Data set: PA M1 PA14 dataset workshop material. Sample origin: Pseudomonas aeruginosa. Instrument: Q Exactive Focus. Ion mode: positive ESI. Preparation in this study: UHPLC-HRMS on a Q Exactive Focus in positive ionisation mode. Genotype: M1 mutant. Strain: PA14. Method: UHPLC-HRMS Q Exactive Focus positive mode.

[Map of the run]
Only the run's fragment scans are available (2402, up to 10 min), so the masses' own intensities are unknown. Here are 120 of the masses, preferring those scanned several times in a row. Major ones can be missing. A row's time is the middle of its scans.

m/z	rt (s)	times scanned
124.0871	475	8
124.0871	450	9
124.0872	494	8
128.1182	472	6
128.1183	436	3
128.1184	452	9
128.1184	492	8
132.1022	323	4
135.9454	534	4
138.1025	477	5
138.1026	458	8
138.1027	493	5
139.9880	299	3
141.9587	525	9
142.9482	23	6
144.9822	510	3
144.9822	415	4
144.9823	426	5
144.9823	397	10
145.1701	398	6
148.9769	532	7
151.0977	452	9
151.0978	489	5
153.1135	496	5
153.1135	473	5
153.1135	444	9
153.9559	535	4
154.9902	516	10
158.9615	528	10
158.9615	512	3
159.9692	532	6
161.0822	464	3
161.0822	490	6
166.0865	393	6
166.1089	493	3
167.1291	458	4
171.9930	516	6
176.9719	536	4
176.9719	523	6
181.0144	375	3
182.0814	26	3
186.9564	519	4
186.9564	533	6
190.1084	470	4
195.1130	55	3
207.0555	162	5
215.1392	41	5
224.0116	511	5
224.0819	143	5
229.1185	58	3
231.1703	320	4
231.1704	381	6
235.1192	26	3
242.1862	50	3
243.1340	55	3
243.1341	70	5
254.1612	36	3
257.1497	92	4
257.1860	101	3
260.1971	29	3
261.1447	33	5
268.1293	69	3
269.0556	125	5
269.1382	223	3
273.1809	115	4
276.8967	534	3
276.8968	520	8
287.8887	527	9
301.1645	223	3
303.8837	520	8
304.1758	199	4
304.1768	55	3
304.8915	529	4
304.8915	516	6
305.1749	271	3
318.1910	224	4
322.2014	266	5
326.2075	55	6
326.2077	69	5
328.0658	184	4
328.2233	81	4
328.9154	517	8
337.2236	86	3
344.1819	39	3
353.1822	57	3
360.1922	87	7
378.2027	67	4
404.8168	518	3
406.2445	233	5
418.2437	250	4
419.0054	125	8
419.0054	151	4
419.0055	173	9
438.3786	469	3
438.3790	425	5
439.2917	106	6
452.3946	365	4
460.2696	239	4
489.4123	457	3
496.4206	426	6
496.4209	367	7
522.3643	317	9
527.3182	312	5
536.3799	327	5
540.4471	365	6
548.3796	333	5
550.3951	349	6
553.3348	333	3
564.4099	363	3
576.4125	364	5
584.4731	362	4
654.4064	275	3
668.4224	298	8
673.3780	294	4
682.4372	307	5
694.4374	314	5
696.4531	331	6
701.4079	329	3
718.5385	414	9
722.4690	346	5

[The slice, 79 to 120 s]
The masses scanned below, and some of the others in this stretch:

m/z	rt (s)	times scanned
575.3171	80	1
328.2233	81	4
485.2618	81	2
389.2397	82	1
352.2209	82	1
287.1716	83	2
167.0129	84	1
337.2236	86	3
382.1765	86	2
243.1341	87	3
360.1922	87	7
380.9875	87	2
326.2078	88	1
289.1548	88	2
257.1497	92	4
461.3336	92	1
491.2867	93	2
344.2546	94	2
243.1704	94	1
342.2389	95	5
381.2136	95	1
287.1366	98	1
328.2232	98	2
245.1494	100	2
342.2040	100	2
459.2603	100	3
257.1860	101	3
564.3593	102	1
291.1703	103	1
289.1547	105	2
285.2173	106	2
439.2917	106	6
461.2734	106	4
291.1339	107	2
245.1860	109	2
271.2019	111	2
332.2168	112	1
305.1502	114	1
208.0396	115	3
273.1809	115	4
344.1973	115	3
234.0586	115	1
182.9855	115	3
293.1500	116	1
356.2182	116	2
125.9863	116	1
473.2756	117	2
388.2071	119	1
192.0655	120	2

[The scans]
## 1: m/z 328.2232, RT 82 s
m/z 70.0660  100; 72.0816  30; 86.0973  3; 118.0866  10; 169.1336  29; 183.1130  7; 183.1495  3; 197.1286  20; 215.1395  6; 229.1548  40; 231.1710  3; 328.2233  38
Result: Tentatively Diprotin B, CC(C)CC(NC(=O)C1CCCN1C(=O)C(N)C(C)C)C(=O)O or a related isomer (C16H29N3O4, [M+H]+). Class: Carboxylic acids and derivatives.
Fragment ions: 328.2233 = precursor | 229.1548 = C11H21N2O3+ | 215.1395 = C10H19N2O3+ | 197.1286 = C10H17N2O2+ | 183.1130 = C9H15N2O2+ | 169.1336 = C9H17N2O+ | 118.0866 = C5H12NO2+ | 72.0816 = C4H10N+ | 70.0660 = C4H8N+
Chance of each structure for C16H29N3O4 [M+H]+: Diprotin B, CC(C)CC(NC(=O)C1CCCN1C(=O)C(N)C(C)C)C(=O)O, p=30% | CCC(C)C(NC(=O)C1CCCN1C(=O)C(N)C(C)C)C(=O)O, p=11% | something else, p=59%

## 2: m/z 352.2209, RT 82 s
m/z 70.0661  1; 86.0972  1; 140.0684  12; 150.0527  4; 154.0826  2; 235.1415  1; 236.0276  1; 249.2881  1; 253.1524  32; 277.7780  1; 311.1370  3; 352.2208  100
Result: C16H31N3NaO4+; most likely C16H31N3O4 as [M+Na]+. No structure assigned.
Fragment ions: 352.2208 = precursor | 253.1524 = C11H22N2NaO3+ | 154.0826 = C3H12N3O4+ | 150.0527 = C6H9NNaO2+ | 140.0684 = C5H11NNaO2+
Chance of each structure for C16H31N3O4 [M+Na]+: Val-Ile-Val, CCC(C)C(NC(=O)C(N)C(C)C)C(=O)NC(C(=O)O)C(C)C, p=13% | Ile-Val-Val, CCC(C)C(N)C(=O)NC(C(=O)NC(C(=O)O)C(C)C)C(C)C, p=9% | Val-Leu-Val, CC(C)CC(NC(=O)C(N)C(C)C)C(=O)NC(C(=O)O)C(C)C, p=4% | something else, p=74%

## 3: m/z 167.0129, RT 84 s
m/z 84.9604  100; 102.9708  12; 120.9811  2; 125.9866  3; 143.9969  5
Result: Likely inorganic or metal-containing ion.

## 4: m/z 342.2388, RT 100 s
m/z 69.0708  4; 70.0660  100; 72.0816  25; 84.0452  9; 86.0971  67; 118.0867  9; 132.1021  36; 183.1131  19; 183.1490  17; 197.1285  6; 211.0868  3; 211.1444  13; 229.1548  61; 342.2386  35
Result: Tentatively diprotin A, CCC(C)C(N)C(=O)N1CCCC1C(=O)NC(C(=O)O)C(C)CC or a related isomer (C17H31N3O4, [M+H]+). Class: Carboxylic acids and derivatives.
Fragment ions: 342.2386 = precursor | 229.1548 = C11H21N2O3+ | 211.1444 = C11H19N2O2+ | 197.1285 = C10H17N2O2+ | 183.1490 = C10H19N2O+ | 183.1131 = C9H15N2O2+ | 132.1021 = C6H14NO2+ | 118.0867 = C5H12NO2+ | 86.0971 = C5H12N+ | 84.0452 = C4H6NO+ | 72.0816 = C4H10N+ | 70.0660 = C4H8N+

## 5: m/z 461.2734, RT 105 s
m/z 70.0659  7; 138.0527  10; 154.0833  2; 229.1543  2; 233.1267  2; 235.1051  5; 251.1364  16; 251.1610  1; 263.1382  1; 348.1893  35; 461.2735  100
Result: C22H38N4NaO5+; most likely C22H38N4O5 as [M+Na]+. No structure assigned.
Fragment ions: 461.2735 = precursor | 348.1893 = C16H27N3NaO4+ | 235.1051 = C10H16N2NaO3+ | 233.1267 = C11H18N2NaO2+ | 229.1543 = C11H21N2O3+ | 138.0527 = C5H9NNaO2+ | 70.0659 = C4H8N+
Chance of each structure for C22H38N4O5 [M+Na]+: CC(C)CC(N)C(=O)N1CCCC1C(=O)N1CCCC1C(=O)NC(CC(C)C)C(=O)O, p=5% | CCC(C)C(N)C(=O)N1CCCC1C(=O)N1CCCC1C(=O)NC(C(=O)O)C(C)CC (in silico), p=4% | CCC(C)C(N)C(=O)N1CCCC1C(=O)N1CCCC1C(=O)NC(CC(C)C)C(=O)O (in silico), p=4% | something else, p=87%

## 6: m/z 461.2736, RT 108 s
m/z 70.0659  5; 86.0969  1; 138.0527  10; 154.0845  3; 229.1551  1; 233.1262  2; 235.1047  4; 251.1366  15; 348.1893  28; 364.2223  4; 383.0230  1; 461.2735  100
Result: C22H38N4NaO5+; most likely C22H38N4O5 as [M+Na]+. No structure assigned.
Fragment ions: 461.2735 = precursor | 364.2223 = C17H31N3NaO4+ | 348.1893 = C16H27N3NaO4+ | 251.1366 = C11H20N2NaO3+ | 235.1047 = C7H15N4O5+ | 233.1262 = C11H18N2NaO2+ | 229.1551 = C11H21N2O3+ | 154.0845 = C6H13NNaO2+ | 138.0527 = C5H9NNaO2+ | 70.0659 = C4H8N+
Chance of each structure for C22H38N4O5 [M+Na]+: CC(C)CC(N)C(=O)N1CCCC1C(=O)N1CCCC1C(=O)NC(CC(C)C)C(=O)O, p=5% | CCC(C)C(N)C(=O)N1CCCC1C(=O)N1CCCC1C(=O)NC(C(=O)O)C(C)CC (in silico), p=4% | CCC(C)C(N)C(=O)N1CCCC1C(=O)N1CCCC1C(=O)NC(CC(C)C)C(=O)O (in silico), p=4% | something else, p=87%

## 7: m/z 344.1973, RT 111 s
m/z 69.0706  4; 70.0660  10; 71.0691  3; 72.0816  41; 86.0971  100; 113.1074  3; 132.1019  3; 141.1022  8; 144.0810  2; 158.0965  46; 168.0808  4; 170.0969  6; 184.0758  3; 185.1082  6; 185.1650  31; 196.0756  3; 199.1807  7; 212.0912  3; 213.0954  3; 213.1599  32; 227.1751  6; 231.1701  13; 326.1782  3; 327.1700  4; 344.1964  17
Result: C19H26N3O3+; most likely C19H25N3O3 as [M+H]+. No structure assigned. This scan alone may not settle the call.
Fragment ions: 344.1964 = precursor | 327.1700 = C19H23N2O3+ | 213.1599 = C11H21N2O2+ | 185.1650 = C10H21N2O+ | 185.1082 = C12H13N2+ | 170.0969 = C12H12N+ | 158.0965 = C11H12N+ | 141.1022 = C7H13N2O+ | 86.0971 = C5H12N+ | 72.0816 = C4H10N+ | 70.0660 = C4H8N+
Chance of each structure for C19H25N3O3 [M+H]+: CCC(C)C(NC(=O)C1Cc2c([nH]c3ccccc23)C(C)N1)C(=O)O (in silico), p=10% | CC(C)CC(NC(=O)C1Cc2c([nH]c3ccccc23)C(C)N1)C(=O)O (in silico), p=3% | something else, p=87%

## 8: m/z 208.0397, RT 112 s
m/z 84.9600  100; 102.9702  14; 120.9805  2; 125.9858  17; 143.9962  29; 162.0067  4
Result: Likely calcium adduct ion: CaC7H10N3O2+.

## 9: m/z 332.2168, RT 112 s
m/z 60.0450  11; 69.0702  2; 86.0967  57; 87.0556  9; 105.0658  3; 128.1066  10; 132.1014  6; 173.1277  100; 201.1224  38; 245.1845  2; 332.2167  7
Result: The ion is C15H30N3O5+.

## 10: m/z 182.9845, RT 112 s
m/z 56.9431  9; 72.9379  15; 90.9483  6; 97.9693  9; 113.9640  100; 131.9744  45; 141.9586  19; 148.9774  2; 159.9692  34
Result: Likely inorganic or metal-containing ion.

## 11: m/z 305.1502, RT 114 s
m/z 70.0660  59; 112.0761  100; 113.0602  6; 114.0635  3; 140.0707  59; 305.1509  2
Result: C16H21N2O4+; most likely C16H20N2O4 as [M+H]+. No structure assigned. Class: Carboxylic acids and derivatives.
Fragment ions: 305.1509 = precursor | 140.0707 = C7H10NO2+ | 113.0602 = C6H9O2+ | 112.0761 = C6H10NO+ | 70.0660 = C4H8N+
Chance of each structure for C16H20N2O4 [M+H]+: CC(=O)N1CCCC1C(=O)NC(Cc1ccccc1)C(=O)O, p=19% | CC(=O)NC(Cc1ccccc1)C(=O)N1CCCC1C(=O)O, p=5% | something else, p=76%

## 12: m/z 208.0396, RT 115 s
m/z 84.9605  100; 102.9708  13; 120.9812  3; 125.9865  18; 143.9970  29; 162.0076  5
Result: Likely calcium adduct ion: CaC7H10N3O2+.

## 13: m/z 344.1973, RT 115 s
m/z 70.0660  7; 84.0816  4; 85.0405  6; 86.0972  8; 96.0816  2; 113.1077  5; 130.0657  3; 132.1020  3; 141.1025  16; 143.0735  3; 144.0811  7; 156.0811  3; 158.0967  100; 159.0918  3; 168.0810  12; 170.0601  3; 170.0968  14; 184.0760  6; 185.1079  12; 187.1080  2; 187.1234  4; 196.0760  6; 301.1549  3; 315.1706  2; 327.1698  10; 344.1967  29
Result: C19H26N3O3+; most likely C19H25N3O3 as [M+H]+. No structure assigned.
Fragment ions: 344.1967 = precursor | 196.0760 = C13H10NO+ | 187.1234 = C12H15N2+ | 185.1079 = C12H13N2+ | 184.0760 = C12H10NO+ | 170.0968 = C12H12N+ | 168.0810 = C12H10N+ | 158.0967 = C11H12N+ | 144.0811 = C10H10N+ | 141.1025 = C7H13N2O+ | 113.1077 = C6H13N2+ | 86.0972 = C5H12N+ | 85.0405 = C3H5N2O+ | 70.0660 = C4H8N+
Chance of each structure for C19H25N3O3 [M+H]+: CCC(C)C(NC(=O)C1Cc2c([nH]c3ccccc23)C(C)N1)C(=O)O (in silico), p=11% | CC(C)CC(NC(=O)C1Cc2c([nH]c3ccccc23)C(C)N1)C(=O)O (in silico), p=3% | something else, p=86%

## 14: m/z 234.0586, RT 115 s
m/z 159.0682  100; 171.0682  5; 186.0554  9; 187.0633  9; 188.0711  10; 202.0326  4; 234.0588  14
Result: Ion formula probably C12H12NO2S+.
Fragment ions: 234.0588 = precursor | 202.0326 = C11H8NOS+ | 188.0711 = C11H10NO2+ | 186.0554 = C11H8NO2+ | 159.0682 = C10H9NO+•

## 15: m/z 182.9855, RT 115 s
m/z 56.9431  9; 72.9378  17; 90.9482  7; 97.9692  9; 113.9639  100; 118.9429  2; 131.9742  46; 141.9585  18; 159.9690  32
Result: Likely inorganic or metal-containing ion.

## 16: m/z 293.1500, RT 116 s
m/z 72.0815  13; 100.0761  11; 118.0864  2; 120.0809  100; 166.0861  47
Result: C15H21N2O4+; most likely C15H20N2O4 as [M+H]+. No structure assigned.
Fragment ions: 166.0861 = C9H12NO2+ | 120.0809 = C8H10N+ | 100.0761 = C5H10NO+ | 72.0815 = C4H10N+
Chance of each structure for C15H20N2O4 [M+H]+: CC(C)C(NC=O)C(=O)NC(Cc1ccccc1)C(=O)O (in silico), p=13% | CC(C)C(NC=O)C(=O)OC(=O)C(N)Cc1ccccc1 (in silico), p=3% | something else, p=84%

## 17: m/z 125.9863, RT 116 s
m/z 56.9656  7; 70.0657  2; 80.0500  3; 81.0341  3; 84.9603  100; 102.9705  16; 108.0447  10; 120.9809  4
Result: Likely calcium adduct ion: CaC3H4NO2+.

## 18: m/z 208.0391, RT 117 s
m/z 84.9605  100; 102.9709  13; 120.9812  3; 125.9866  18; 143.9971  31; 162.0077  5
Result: Likely calcium adduct ion: CaC7H10N3O2+.

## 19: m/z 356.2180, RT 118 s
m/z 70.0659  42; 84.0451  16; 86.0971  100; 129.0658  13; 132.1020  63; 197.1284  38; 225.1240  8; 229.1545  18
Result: The ion is C17H30N3O5+.
Fragment ions: 229.1545 = C11H21N2O3+ | 225.1240 = C11H17N2O3+ | 197.1284 = C10H17N2O2+ | 132.1020 = C6H14NO2+ | 129.0658 = C5H9N2O2+ | 86.0971 = C5H12N+ | 84.0451 = C4H6NO+ | 70.0659 = C4H8N+

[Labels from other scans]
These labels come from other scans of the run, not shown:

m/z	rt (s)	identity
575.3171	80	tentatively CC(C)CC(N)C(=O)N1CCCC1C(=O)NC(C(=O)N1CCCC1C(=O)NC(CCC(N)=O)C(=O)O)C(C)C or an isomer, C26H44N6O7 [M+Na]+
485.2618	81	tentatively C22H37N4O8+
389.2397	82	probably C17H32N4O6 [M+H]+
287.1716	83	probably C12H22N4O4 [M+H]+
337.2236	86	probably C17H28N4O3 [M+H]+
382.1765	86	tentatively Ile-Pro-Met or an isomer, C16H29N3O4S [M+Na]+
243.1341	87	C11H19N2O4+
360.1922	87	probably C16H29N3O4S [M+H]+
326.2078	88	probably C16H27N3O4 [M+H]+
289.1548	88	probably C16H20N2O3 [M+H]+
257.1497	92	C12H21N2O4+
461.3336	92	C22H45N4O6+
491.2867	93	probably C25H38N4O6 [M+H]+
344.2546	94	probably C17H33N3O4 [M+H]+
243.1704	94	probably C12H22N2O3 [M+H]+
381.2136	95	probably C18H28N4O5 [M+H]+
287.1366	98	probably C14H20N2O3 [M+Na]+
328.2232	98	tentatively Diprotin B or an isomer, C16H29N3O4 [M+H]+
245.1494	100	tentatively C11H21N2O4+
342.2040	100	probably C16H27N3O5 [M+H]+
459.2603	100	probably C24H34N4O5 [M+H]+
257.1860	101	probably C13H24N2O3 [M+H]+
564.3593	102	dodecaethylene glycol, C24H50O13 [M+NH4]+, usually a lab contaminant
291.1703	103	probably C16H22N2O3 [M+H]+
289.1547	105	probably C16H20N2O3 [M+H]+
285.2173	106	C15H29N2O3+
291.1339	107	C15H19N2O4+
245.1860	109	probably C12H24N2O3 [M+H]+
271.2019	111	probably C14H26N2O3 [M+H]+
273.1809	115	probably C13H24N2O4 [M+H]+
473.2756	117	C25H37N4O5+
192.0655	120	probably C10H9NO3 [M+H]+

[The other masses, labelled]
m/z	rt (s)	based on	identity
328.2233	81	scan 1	tentatively Diprotin B or an isomer, C16H29N3O4 [M+H]+
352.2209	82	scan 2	probably C16H31N3O4 [M+Na]+
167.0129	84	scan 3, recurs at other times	probably an inorganic or metal-containing ion (perhaps background, or a peak's tail)
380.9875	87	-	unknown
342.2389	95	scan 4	tentatively diprotin A or an isomer, C17H31N3O4 [M+H]+
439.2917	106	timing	probably [M+H]+ of the molecule that gives 461.2734 (C22H38N4O5)
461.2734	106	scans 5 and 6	probably C22H38N4O5 [M+Na]+
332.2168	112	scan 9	probably C15H30N3O5+
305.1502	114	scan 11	probably C16H20N2O4 [M+H]+
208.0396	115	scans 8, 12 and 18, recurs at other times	probably a calcium adduct ion (perhaps background, or a peak's tail)
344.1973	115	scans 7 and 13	probably C19H25N3O3 [M+H]+
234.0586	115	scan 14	tentatively C12H12NO2S+
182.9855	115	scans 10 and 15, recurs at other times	probably an inorganic or metal-containing ion (perhaps background, or a peak's tail)
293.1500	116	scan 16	probably C15H20N2O4 [M+H]+
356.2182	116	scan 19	C17H30N3O5+
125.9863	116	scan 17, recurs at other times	probably a calcium adduct ion (perhaps background, or a peak's tail)
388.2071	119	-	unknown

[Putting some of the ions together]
- At 106 s, 2 masses probably come from one molecule, C22H38N4O5: 461.2734 [M+Na]+ and 439.2917 [M+H]+.